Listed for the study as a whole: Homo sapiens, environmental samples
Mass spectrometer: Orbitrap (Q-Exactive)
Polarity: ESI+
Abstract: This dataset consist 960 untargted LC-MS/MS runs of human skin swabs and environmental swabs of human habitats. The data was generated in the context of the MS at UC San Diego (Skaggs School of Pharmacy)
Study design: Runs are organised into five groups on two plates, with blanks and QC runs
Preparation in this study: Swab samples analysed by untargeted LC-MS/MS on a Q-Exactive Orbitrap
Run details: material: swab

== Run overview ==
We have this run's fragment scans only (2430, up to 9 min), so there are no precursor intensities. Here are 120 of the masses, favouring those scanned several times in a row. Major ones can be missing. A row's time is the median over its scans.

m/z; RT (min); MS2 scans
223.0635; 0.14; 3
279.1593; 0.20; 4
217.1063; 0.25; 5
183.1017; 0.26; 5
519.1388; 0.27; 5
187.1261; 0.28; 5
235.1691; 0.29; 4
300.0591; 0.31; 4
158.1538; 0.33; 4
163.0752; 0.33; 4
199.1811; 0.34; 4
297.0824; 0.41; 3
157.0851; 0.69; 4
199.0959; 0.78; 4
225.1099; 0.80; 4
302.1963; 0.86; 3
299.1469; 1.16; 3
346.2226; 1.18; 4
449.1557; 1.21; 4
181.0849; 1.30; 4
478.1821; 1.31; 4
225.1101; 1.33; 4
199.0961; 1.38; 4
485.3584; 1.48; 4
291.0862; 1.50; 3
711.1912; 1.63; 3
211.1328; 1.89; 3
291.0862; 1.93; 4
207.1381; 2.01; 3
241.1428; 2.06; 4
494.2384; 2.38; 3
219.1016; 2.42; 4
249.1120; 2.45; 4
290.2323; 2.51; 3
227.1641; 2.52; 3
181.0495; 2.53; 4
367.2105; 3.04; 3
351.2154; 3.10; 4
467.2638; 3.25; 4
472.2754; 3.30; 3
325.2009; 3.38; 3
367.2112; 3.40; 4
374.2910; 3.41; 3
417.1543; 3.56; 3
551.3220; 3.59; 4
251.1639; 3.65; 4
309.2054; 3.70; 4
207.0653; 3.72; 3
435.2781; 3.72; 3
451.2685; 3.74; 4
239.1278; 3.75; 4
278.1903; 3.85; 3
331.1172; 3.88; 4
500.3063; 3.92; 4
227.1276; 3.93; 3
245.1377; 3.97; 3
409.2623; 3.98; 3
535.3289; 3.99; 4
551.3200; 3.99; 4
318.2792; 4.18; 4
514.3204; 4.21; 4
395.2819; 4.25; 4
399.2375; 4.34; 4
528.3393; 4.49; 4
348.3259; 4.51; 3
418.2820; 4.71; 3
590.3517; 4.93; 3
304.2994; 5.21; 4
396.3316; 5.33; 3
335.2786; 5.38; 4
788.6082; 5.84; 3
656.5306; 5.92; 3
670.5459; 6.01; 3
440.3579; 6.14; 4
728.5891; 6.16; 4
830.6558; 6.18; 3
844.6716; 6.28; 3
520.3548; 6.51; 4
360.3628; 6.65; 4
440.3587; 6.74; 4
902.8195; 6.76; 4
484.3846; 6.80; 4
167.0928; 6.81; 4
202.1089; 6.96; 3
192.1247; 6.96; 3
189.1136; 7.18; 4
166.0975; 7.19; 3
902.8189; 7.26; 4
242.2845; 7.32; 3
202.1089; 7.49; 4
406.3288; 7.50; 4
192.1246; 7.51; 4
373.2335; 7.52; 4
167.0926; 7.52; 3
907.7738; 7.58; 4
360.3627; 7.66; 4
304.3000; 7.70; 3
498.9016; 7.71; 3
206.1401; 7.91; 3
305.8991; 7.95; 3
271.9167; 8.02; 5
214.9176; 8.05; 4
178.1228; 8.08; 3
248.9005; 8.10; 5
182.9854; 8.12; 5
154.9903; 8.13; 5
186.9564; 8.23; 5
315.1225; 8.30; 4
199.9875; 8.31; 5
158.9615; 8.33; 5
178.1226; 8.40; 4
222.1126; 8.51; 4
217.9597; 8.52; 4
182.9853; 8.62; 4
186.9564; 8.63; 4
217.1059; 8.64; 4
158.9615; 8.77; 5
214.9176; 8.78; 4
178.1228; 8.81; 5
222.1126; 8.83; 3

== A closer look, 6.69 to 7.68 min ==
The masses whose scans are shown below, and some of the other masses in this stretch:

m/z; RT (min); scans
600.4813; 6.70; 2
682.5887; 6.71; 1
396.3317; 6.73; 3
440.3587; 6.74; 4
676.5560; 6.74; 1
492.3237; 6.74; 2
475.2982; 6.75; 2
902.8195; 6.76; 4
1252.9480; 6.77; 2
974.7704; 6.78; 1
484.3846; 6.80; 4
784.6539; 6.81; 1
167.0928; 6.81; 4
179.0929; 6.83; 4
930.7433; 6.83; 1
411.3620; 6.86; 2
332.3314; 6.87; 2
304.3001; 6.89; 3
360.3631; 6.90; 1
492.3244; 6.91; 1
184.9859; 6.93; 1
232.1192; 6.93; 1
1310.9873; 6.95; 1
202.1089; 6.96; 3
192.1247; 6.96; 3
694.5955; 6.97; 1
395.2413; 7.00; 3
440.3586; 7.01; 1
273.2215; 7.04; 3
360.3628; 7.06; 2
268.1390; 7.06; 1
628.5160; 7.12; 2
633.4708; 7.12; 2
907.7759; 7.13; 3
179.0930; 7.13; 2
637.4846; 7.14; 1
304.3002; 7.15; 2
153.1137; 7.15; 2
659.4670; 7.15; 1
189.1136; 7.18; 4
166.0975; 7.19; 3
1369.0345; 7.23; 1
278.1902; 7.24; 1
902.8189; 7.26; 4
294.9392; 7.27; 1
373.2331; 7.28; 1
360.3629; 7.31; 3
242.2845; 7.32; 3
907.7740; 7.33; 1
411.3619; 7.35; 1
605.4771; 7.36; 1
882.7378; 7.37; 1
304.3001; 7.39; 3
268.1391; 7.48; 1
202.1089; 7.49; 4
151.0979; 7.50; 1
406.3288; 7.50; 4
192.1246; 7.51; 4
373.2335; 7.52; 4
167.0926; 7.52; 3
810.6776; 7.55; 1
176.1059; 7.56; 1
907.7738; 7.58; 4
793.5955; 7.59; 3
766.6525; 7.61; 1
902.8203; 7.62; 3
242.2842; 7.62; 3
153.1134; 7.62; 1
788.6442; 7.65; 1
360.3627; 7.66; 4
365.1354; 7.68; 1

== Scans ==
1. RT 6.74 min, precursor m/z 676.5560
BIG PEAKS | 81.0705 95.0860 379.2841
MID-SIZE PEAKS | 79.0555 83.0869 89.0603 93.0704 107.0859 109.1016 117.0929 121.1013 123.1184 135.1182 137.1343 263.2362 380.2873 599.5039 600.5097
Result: Fragments with one fitting formula: 121.1013 C9H13+, 109.1016 C8H13+, 107.0859 C8H11+, 95.0860 C7H11+, 93.0704 C7H9+, 89.0603 C4H9O2+, 81.0705 C6H9+.

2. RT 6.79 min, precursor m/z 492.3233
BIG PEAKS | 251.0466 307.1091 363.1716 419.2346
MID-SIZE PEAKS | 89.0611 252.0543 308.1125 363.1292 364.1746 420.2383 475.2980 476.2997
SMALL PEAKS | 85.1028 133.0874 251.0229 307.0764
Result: [M+NH4]+ of C28H43O4P; best candidate, uncertain: bis(2,4-ditert-butylphenyl) hydrogen phosphate, CC(C)(C)c1ccc(OP(=O)(O)Oc2ccc(C(C)(C)C)cc2C(C)(C)C)c(C(C)(C)C)c1.
Annotated peaks: 475.2980 = C28H44O4P+ loss of NH3; 419.2346 = C24H36O4P+ loss of C4H11N; 363.1716 = C20H28O4P+ loss of C8H19N; 307.1091 = C16H20O4P+ loss of C12H27N; 251.0466 = C12H12O4P+
Possible structures for C28H43O4P [M+NH4]+ (probability): bis(2,4-ditert-butylphenyl) hydrogen phosphate, CC(C)(C)c1ccc(OP(=O)(O)Oc2ccc(C(C)(C)C)cc2C(C)(C)C)c(C(C)(C)C)c1: 0.63; bis(2,6-ditert-butylphenyl) hydrogen phosphate, CC(C)(C)c1cccc(C(C)(C)C)c1OP(=O)(O)Oc1c(C(C)(C)C)cccc1C(C)(C)C: 0.04; bis(3,5-ditert-butylphenyl) hydrogen phosphate, CC(C)(C)c1cc(OP(=O)(O)Oc2cc(C(C)(C)C)cc(C(C)(C)C)c2)cc(C(C)(C)C)c1: 0.03; other: 0.30

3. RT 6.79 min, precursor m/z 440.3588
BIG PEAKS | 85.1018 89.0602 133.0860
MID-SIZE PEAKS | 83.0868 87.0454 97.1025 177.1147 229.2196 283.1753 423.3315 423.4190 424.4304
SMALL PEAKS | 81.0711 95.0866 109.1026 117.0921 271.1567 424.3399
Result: Tentatively CCCCCCCCCCOCCOCCOCCOCCOCCOCCO or a related isomer (C22H46O7, [M+NH4]+). Class: Organooxygen compounds.
Annotated peaks: 423.3315 = C22H47O7+ loss of NH3; 283.1753 = C12H27O7+ loss of C10H23N; 177.1147 = C11H15NO+•; 133.0860 = C6H13O3+; 89.0602 = C4H9O2+; 85.1018 = C6H13+
Possible structures for C22H46O7 [M+NH4]+ (probability): CCCCCCCCCCOCCOCCOCCOCCOCCOCCO: 0.27; CC(C)CCCCCCCOCCOCCOCCOCCOCCOCCO: 0.06; other: 0.67

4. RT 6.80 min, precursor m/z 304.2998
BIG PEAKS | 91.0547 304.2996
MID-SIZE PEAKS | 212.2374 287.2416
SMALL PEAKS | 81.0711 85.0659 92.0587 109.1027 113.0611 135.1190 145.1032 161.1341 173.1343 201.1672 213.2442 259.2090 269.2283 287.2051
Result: Tentatively Cetylpyridinium, CCCCCCCCCCCCCCCC[n+]1ccccc1 or a related isomer (C21H38N, [M]+). Class: Pyridines and derivatives. A better scan would help confirm this.
Annotated peaks: 304.2996 = C21H38N+ (precursor); 212.2374 = C14H30N+ loss of C7H8; 91.0547 = C7H7+

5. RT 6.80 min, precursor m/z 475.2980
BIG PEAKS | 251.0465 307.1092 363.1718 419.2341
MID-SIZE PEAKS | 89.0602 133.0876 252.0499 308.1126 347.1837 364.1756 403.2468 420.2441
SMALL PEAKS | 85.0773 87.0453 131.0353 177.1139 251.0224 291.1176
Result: Elutes with scan 2, and together they fit one molecule, C28H43O4P, as [M+NH4]+ there and [M+H]+ here. The ion is then C28H44O4P+.
Annotated peaks: 419.2341 = C24H36O4P+ loss of C4H8; 363.1718 = C20H28O4P+ loss of C8H16; 307.1092 = C16H20O4P+ loss of C12H24; 251.0465 = C12H12O4P+

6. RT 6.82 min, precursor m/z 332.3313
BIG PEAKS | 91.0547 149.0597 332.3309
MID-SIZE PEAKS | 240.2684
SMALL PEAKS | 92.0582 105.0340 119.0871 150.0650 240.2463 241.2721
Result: Ion formula C23H42N+; adduct and structure open. Class: Benzene and substituted derivatives.
Annotated peaks: 332.3309 = C23H42N+ (precursor); 240.2684 = C16H34N+ loss of C7H8; 91.0547 = C7H7+

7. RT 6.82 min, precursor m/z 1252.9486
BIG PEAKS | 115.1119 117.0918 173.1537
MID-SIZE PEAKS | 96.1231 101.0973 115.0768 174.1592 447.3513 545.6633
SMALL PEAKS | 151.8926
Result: Fragments with one fitting formula: 173.1537 C10H21O2+, 115.1119 C7H15O+.

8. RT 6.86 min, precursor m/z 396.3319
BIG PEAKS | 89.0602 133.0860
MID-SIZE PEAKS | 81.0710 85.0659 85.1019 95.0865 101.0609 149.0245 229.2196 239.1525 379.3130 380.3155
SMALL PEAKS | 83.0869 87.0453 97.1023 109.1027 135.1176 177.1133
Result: C20H46NO6+; most likely C20H42O6 as [M+NH4]+. No structure assigned. Class: Organooxygen compounds. A better scan would help confirm this.
Annotated peaks: 135.1176 = C10H15+; 133.0860 = C6H13O3+; 95.0865 = C7H11+; 89.0602 = C4H9O2+; 85.1019 = C6H13+
Possible structures for C20H42O6 [M+NH4]+ (probability): 2-[2-[2-[2-(2-decoxyethoxy)ethoxy]ethoxy]ethoxy]ethanol, CCCCCCCCCCOCCOCCOCCOCCOCCO: 0.40; CCCCCCC(C)CCOCCOCCOCCOCCOCCO: 0.07; CCC(C)CCCCCCOCCOCCOCCOCCOCCO: 0.06; CC(C)CCCC(C)CCOCCOCCOCCOCCOCCO: 0.04; CC(C)CCCCCCCOCCOCCOCCOCCOCCO: 0.03; other: 0.40

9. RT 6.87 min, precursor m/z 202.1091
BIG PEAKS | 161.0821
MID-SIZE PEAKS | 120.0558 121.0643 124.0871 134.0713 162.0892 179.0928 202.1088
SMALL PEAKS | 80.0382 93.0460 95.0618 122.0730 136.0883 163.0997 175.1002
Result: Tentative composition C10H12N5+. A better scan would help confirm this.
Annotated peaks: 202.1088 = C10H12N5+ (precursor); 161.0821 = C8H9N4+ loss of C2H3N; 134.0713 = C7H8N3+ loss of C3H4N2; 124.0871 = C6H10N3+ loss of C4H2N2; 120.0558 = C6H6N3+ loss of C4H6N2

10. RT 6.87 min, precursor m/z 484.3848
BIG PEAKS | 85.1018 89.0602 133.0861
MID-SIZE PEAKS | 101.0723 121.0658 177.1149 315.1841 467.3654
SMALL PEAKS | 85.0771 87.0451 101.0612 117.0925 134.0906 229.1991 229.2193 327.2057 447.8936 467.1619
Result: C24H54NO8+; most likely C24H50O8 as [M+NH4]+. No structure assigned. A better scan would help confirm this.
Annotated peaks: 177.1149 = C11H15NO+•; 133.0861 = C6H13O3+; 121.0658 = C8H9O+; 89.0602 = C4H9O2+; 87.0451 = C4H7O2+; 85.1018 = C6H13+
Possible structures for C24H50O8 [M+NH4]+ (probability): CCCCCCCCCCOCCOCCOCCOCCOCCOCCOCCO: 0.45; CC(C)CCCCCCCOCCOCCOCCOCCOCCOCCOCCO: 0.03; other: 0.52

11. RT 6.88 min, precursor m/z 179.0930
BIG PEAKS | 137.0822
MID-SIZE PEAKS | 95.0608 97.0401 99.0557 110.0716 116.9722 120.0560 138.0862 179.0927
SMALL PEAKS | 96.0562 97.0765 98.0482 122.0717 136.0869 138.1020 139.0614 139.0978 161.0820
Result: C8H11N4O+; most likely C8H10N4O as [M+H]+. No structure assigned.
Annotated peaks: 179.0927 = C8H11N4O+ (precursor); 139.0614 = C5H7N4O+ loss of C3H4; 137.0822 = C6H9N4+ loss of C2H2O; 136.0869 = C7H10N3+ loss of HNCO; 120.0560 = C6H6N3+ loss of C2H5NO; 110.0716 = C5H8N3+ loss of C3H3NO; 99.0557 = C4H7N2O+ loss of C4H4N2; 97.0401 = C4H5N2O+ loss of C4H6N2; 96.0562 = C4H6N3+ loss of C4H5NO; 95.0608 = C5H7N2+ loss of C3H4N2O

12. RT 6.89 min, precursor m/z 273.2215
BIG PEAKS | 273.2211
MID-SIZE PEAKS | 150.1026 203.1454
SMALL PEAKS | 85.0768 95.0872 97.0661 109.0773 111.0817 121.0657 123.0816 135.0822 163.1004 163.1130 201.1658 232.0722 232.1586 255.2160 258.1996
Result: C19H29O+; most likely C19H28O as [M+H]+. No structure assigned.

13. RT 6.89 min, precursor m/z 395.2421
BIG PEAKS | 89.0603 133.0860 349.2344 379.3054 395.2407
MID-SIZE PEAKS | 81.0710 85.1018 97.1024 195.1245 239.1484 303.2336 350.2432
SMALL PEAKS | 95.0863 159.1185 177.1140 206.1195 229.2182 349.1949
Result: Tentative composition C20H36NaO6+. A better scan would help confirm this.
Annotated peaks: 395.2407 = C20H36NaO6+ (precursor); 349.2344 = C19H34NaO4+ loss of CH2O2; 239.1484 = C10H23O6+ loss of C10H13Na; 133.0860 = C6H13O3+; 95.0863 = C7H11+; 89.0603 = C4H9O2+; 85.1018 = C6H13+

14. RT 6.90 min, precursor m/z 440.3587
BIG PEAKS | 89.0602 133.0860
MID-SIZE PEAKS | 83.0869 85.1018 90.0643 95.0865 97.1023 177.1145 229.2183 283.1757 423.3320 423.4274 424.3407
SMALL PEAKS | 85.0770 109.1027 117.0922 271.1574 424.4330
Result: Tentatively CCCCCCCCCCOCCOCCOCCOCCOCCOCCO or a related isomer (C22H46O7, [M+NH4]+). Class: Organooxygen compounds.
Annotated peaks: 423.3320 = C22H47O7+ loss of NH3; 283.1757 = C12H27O7+ loss of C10H23N; 177.1145 = C11H15NO+•; 133.0860 = C6H13O3+; 95.0865 = C7H11+; 89.0602 = C4H9O2+; 85.1018 = C6H13+
Possible structures for C22H46O7 [M+NH4]+ (probability): CCCCCCCCCCOCCOCCOCCOCCOCCOCCO: 0.27; CC(C)CCCCCCCOCCOCCOCCOCCOCCOCCO: 0.06; other: 0.67

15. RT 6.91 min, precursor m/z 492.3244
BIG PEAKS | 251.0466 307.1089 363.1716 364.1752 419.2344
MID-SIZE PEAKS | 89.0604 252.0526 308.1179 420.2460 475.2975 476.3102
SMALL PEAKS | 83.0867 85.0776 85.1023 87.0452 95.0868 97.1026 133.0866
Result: [M+NH4]+ of C28H43O4P; best candidate, uncertain: bis(2,4-ditert-butylphenyl) hydrogen phosphate, CC(C)(C)c1ccc(OP(=O)(O)Oc2ccc(C(C)(C)C)cc2C(C)(C)C)c(C(C)(C)C)c1. Class: Organic phosphoric acids and derivatives.
Annotated peaks: 475.2975 = C28H44O4P+ loss of NH3; 419.2344 = C24H36O4P+ loss of C4H11N; 363.1716 = C20H28O4P+ loss of C8H19N; 308.1179 = C16H21O4P+•; 307.1089 = C16H20O4P+ loss of C12H27N; 251.0466 = C12H12O4P+
Possible structures for C28H43O4P [M+NH4]+ (probability): bis(2,4-ditert-butylphenyl) hydrogen phosphate, CC(C)(C)c1ccc(OP(=O)(O)Oc2ccc(C(C)(C)C)cc2C(C)(C)C)c(C(C)(C)C)c1: 0.63; bis(2,6-ditert-butylphenyl) hydrogen phosphate, CC(C)(C)c1cccc(C(C)(C)C)c1OP(=O)(O)Oc1c(C(C)(C)C)cccc1C(C)(C)C: 0.04; bis(3,5-ditert-butylphenyl) hydrogen phosphate, CC(C)(C)c1cc(OP(=O)(O)Oc2cc(C(C)(C)C)cc(C(C)(C)C)c2)cc(C(C)(C)C)c1: 0.03; other: 0.30

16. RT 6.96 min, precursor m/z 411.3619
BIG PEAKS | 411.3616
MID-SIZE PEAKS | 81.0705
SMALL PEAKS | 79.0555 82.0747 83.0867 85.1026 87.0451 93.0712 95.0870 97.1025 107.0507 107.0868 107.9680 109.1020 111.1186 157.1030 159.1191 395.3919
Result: C29H47O+; most likely C29H46O as [M+H]+. No structure assigned. Class: Steroids and steroid derivatives. A better scan would help confirm this.
Annotated peaks: 411.3616 = C29H47O+ (precursor); 109.1020 = C8H13+; 81.0705 = C6H9+
Possible structures (probability): Stigmasta-3,5-dien-7-one, CCC(CCC(C)C1CCC2C3C(=O)C=C4C=CCCC4(C)C3CCC12C)C(C)C as [M+H]+: 0.29; CCC(CCC(C)C1CCC2C3C(=O)C=C4CC(O)CCC4(C)C3CCC12C)C(C)C as [M+H-H2O]+: 0.05; Stigmasta-4,6-dien-3-one, CCC(CCC(C)C1CCC2C3C=CC4=CC(=O)CCC4(C)C3CCC12C)C(C)C as [M+H]+: 0.04; other: 0.62

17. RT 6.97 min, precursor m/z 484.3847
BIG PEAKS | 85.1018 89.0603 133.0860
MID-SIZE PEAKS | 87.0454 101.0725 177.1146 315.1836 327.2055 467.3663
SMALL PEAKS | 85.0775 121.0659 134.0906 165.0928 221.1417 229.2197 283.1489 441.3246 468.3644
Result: C24H54NO8+; most likely C24H50O8 as [M+NH4]+. No structure assigned. Class: Organooxygen compounds. A better scan would help confirm this.
Annotated peaks: 177.1146 = C11H15NO+•; 133.0860 = C6H13O3+; 89.0603 = C4H9O2+; 85.1018 = C6H13+
Possible structures for C24H50O8 [M+NH4]+ (probability): CCCCCCCCCCOCCOCCOCCOCCOCCOCCOCCO: 0.40; other: 0.60

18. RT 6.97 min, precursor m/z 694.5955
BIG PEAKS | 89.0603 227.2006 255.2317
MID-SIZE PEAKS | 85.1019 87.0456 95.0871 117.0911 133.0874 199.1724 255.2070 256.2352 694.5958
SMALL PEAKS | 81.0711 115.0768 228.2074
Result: Fragments with one fitting formula: 117.0911 C6H13O2+, 89.0603 C4H9O2+, 85.1019 C6H13+.

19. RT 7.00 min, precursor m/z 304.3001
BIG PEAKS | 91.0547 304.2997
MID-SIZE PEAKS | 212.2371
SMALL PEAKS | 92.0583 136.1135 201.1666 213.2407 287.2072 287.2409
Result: [M]+ of C21H38N; probably Benzododecinium, CCCCCCCCCCCC[N+](C)(C)Cc1ccccc1 or a near isomer. Class: Benzene and substituted derivatives. A better scan would help confirm this.
Annotated peaks: 304.2997 = C21H38N+ (precursor); 212.2371 = C14H30N+ loss of C7H8; 91.0547 = C7H7+

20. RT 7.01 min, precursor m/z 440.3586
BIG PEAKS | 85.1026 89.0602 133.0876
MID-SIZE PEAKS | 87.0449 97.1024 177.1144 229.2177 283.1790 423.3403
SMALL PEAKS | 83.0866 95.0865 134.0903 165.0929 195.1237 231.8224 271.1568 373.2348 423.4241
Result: Tentative composition C22H50NO7+. A better scan would help confirm this.

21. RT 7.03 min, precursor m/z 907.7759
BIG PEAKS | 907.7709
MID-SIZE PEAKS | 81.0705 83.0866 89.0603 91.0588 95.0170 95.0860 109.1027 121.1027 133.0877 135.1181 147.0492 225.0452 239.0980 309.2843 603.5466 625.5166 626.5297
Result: C57H104NaO6+; most likely C57H104O6 as [M+Na]+. No structure assigned.

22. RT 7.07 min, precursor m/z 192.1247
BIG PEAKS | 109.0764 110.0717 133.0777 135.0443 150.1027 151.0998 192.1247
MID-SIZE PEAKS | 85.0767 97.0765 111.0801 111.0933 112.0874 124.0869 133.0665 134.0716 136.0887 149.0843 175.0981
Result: Tentative composition C9H14N5+. A better scan would help confirm this.

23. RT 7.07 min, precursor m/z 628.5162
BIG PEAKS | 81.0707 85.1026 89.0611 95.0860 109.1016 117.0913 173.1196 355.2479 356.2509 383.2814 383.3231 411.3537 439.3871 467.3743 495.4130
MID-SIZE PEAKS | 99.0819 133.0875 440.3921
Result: Fragments with one fitting formula: 117.0913 C6H13O2+, 109.1016 C8H13+, 95.0860 C7H11+.

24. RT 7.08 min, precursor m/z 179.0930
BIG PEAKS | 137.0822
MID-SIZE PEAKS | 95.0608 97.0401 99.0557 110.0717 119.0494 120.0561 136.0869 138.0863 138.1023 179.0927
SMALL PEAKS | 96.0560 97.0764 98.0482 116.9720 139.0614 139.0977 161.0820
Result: C8H11N4O+; most likely C8H10N4O as [M+H]+. No structure assigned.
Annotated peaks: 179.0927 = C8H11N4O+ (precursor); 137.0822 = C6H9N4+ loss of C2H2O; 136.0869 = C7H10N3+ loss of HNCO; 120.0561 = C6H6N3+ loss of C2H5NO; 110.0717 = C5H8N3+ loss of C3H3NO; 99.0557 = C4H7N2O+ loss of C4H4N2; 97.0764 = C5H9N2+ loss of C3H2N2O; 97.0401 = C4H5N2O+ loss of C4H6N2; 95.0608 = C5H7N2+ loss of C3H4N2O

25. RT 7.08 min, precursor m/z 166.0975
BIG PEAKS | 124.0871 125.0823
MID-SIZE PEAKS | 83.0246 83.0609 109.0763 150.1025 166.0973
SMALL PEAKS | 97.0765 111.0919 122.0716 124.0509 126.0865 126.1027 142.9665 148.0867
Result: C8H12N3O+; most likely C8H11N3O as [M+H]+. No structure assigned.

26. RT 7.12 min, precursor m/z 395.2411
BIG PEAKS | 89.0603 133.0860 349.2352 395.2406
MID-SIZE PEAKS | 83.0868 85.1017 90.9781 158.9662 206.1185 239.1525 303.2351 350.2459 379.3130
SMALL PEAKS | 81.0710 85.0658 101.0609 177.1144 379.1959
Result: Tentative composition C20H36NaO6+. A better scan would help confirm this.
Annotated peaks: 395.2406 = C20H36NaO6+ (precursor); 349.2352 = C19H34NaO4+ loss of CH2O2; 133.0860 = C6H13O3+; 90.9781 = C3NaO2+; 89.0603 = C4H9O2+; 85.1017 = C6H13+; 85.0658 = C5H9O+

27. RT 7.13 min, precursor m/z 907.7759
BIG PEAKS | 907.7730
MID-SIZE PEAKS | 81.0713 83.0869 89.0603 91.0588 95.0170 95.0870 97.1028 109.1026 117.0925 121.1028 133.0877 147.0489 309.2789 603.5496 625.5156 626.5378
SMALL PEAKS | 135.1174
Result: Tentative composition C57H104NaO6+.

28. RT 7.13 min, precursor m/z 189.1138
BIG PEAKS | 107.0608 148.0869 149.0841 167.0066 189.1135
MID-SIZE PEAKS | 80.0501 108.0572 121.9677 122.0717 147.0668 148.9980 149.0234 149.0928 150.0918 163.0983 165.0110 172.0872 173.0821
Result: Tentative composition C10H13N4+.
Annotated peaks: 189.1135 = C10H13N4+ (precursor); 173.0821 = C9H9N4+ loss of CH4; 172.0872 = C10H10N3+ loss of NH3; 163.0983 = C8H11N4+ loss of C2H2; 148.0869 = C8H10N3+ loss of C2H3N; 147.0668 = C7H7N4+ loss of C3H6; 122.0717 = C6H8N3+ loss of C4H5N; 107.0608 = C6H7N2+ loss of C4H6N2; 80.0501 = C5H6N+ loss of C5H7N3

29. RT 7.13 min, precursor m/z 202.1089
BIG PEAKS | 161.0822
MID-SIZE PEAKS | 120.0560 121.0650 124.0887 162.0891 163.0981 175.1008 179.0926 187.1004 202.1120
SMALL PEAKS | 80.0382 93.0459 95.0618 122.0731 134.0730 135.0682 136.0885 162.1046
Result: Ion formula C10H12N5+; adduct and structure open. A better scan would help confirm this.
Annotated peaks: 163.0981 = C8H11N4+ loss of C2HN; 162.0891 = C8H10N4+•; 161.0822 = C8H9N4+ loss of C2H3N; 120.0560 = C6H6N3+ loss of C4H6N2

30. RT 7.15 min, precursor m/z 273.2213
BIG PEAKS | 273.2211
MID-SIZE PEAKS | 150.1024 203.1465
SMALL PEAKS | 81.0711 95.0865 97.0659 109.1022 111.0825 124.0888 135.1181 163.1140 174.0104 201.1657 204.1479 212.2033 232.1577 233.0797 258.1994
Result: Tentative composition C19H29O+. A better scan would help confirm this.

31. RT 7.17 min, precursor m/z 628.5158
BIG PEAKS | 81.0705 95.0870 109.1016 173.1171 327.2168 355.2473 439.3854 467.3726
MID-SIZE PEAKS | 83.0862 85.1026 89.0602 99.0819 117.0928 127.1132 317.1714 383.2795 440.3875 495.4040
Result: Fragments with one fitting formula: 173.1171 C9H17O3+, 109.1016 C8H13+, 89.0602 C4H9O2+, 81.0705 C6H9+.

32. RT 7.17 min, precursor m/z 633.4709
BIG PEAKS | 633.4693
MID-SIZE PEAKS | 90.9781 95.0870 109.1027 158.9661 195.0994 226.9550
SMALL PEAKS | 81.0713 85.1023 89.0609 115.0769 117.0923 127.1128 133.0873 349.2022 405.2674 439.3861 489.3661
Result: Tentative composition C36H66NaO7+. The call may need more than this one scan.

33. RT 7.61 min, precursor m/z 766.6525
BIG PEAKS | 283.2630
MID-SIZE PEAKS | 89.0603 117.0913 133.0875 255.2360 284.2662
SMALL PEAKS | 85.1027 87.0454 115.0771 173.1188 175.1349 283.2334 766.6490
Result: Fragments with one fitting formula: 117.0913 C6H13O2+, 89.0603 C4H9O2+.

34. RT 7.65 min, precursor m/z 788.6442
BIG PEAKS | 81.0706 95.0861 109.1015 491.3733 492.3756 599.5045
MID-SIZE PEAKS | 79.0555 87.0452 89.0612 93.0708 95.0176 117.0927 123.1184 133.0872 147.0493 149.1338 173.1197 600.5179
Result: Fragments with one fitting formula: 109.1015 C8H13+, 95.0861 C7H11+.

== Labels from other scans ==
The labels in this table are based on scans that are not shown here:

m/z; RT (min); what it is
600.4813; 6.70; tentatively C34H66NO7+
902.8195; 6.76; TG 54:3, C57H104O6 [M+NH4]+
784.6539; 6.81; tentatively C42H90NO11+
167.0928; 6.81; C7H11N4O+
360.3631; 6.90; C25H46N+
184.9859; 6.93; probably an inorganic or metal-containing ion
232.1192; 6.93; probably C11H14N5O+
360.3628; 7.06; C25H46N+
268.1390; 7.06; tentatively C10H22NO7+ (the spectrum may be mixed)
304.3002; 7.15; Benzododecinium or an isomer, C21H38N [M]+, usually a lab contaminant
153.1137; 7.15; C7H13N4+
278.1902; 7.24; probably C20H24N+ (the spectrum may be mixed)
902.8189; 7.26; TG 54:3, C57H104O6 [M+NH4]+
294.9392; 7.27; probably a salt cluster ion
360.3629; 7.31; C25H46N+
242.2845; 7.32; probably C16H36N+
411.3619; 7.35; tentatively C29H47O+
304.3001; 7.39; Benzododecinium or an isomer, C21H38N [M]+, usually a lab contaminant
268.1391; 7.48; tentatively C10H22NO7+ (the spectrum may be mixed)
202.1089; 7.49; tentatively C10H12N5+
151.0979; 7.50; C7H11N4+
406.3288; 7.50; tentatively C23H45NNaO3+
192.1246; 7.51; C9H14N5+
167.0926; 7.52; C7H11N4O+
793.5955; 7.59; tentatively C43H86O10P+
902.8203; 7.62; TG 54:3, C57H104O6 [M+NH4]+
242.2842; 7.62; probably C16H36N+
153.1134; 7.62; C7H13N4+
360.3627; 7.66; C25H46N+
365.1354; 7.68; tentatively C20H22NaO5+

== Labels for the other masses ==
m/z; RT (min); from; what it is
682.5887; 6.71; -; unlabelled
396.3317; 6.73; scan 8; probably C20H42O6 [M+NH4]+, in a PEG-type series, so probably a contaminant
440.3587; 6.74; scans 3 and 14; tentatively CCCCCCCCCCOCCOCCOCCOCCOCCOCCO or an isomer, C22H46O7 [M+NH4]+, usually a lab contaminant
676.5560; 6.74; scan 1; unlabelled
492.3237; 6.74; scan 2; tentatively bis(2,4-ditert-butylphenyl) hydrogen phosphate, C28H43O4P [M+NH4]+, usually a lab contaminant
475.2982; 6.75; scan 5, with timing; probably [M+H]+ of the molecule that gives 492.3237 (C28H43O4P), usually a lab contaminant
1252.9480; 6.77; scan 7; unlabelled
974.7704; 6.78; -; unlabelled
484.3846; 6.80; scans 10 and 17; probably C24H50O8 [M+NH4]+, in a PEG-type series, so probably a contaminant
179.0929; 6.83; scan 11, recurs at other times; probably C8H10N4O [M+H]+ (perhaps background, or a peak's tail)
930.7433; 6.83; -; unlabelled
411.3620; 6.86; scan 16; probably C29H46O [M+H]+
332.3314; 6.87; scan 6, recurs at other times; C23H42N+ (perhaps background, or a peak's tail)
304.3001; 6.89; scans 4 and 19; likely Benzododecinium or an isomer, C21H38N [M]+, usually a lab contaminant
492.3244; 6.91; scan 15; tentatively bis(2,4-ditert-butylphenyl) hydrogen phosphate, C28H43O4P [M+NH4]+, usually a lab contaminant
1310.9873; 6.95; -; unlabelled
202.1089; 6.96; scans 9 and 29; tentatively C10H12N5+
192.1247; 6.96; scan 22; tentatively C9H14N5+
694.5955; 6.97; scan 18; unlabelled
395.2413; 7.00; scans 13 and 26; tentatively C20H36NaO6+
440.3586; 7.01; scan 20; tentatively C22H50NO7+, in a PEG-type series, so probably a contaminant
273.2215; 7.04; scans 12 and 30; probably C19H28O [M+H]+
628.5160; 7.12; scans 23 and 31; unlabelled
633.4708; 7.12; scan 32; tentatively C36H66NaO7+
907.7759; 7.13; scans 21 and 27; probably C57H104O6 [M+Na]+
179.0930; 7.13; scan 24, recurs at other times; probably C8H10N4O [M+H]+ (perhaps background, or a peak's tail)
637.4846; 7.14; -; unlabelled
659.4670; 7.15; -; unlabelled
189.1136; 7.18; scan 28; tentatively C10H13N4+
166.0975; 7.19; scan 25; probably C8H11N3O [M+H]+
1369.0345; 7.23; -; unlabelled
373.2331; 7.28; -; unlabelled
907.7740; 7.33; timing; probably [M+Na]+ of the molecule that gives 902.8189 (TG 54:3)
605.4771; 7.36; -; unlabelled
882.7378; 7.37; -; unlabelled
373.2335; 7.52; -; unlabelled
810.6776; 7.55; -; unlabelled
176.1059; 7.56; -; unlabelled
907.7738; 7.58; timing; probably [M+Na]+ of the molecule that gives 902.8203 (TG 54:3)
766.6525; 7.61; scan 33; unlabelled
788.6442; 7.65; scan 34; unlabelled

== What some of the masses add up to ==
- At 6.74 min, 2 masses probably come from one molecule, tentatively bis(2,4-ditert-butylphenyl) hydrogen phosphate (C28H43O4P), usually a lab contaminant: 492.3237 [M+NH4]+ and 475.2982 [M+H]+.
- At 7.26 min, 2 masses probably come from one molecule, TG 54:3 (C57H104O6): 902.8189 [M+NH4]+ and 907.7740 [M+Na]+.
- At 7.62 min, 2 masses probably come from one molecule, TG 54:3 (C57H104O6): 902.8203 [M+NH4]+ and 907.7738 [M+Na]+.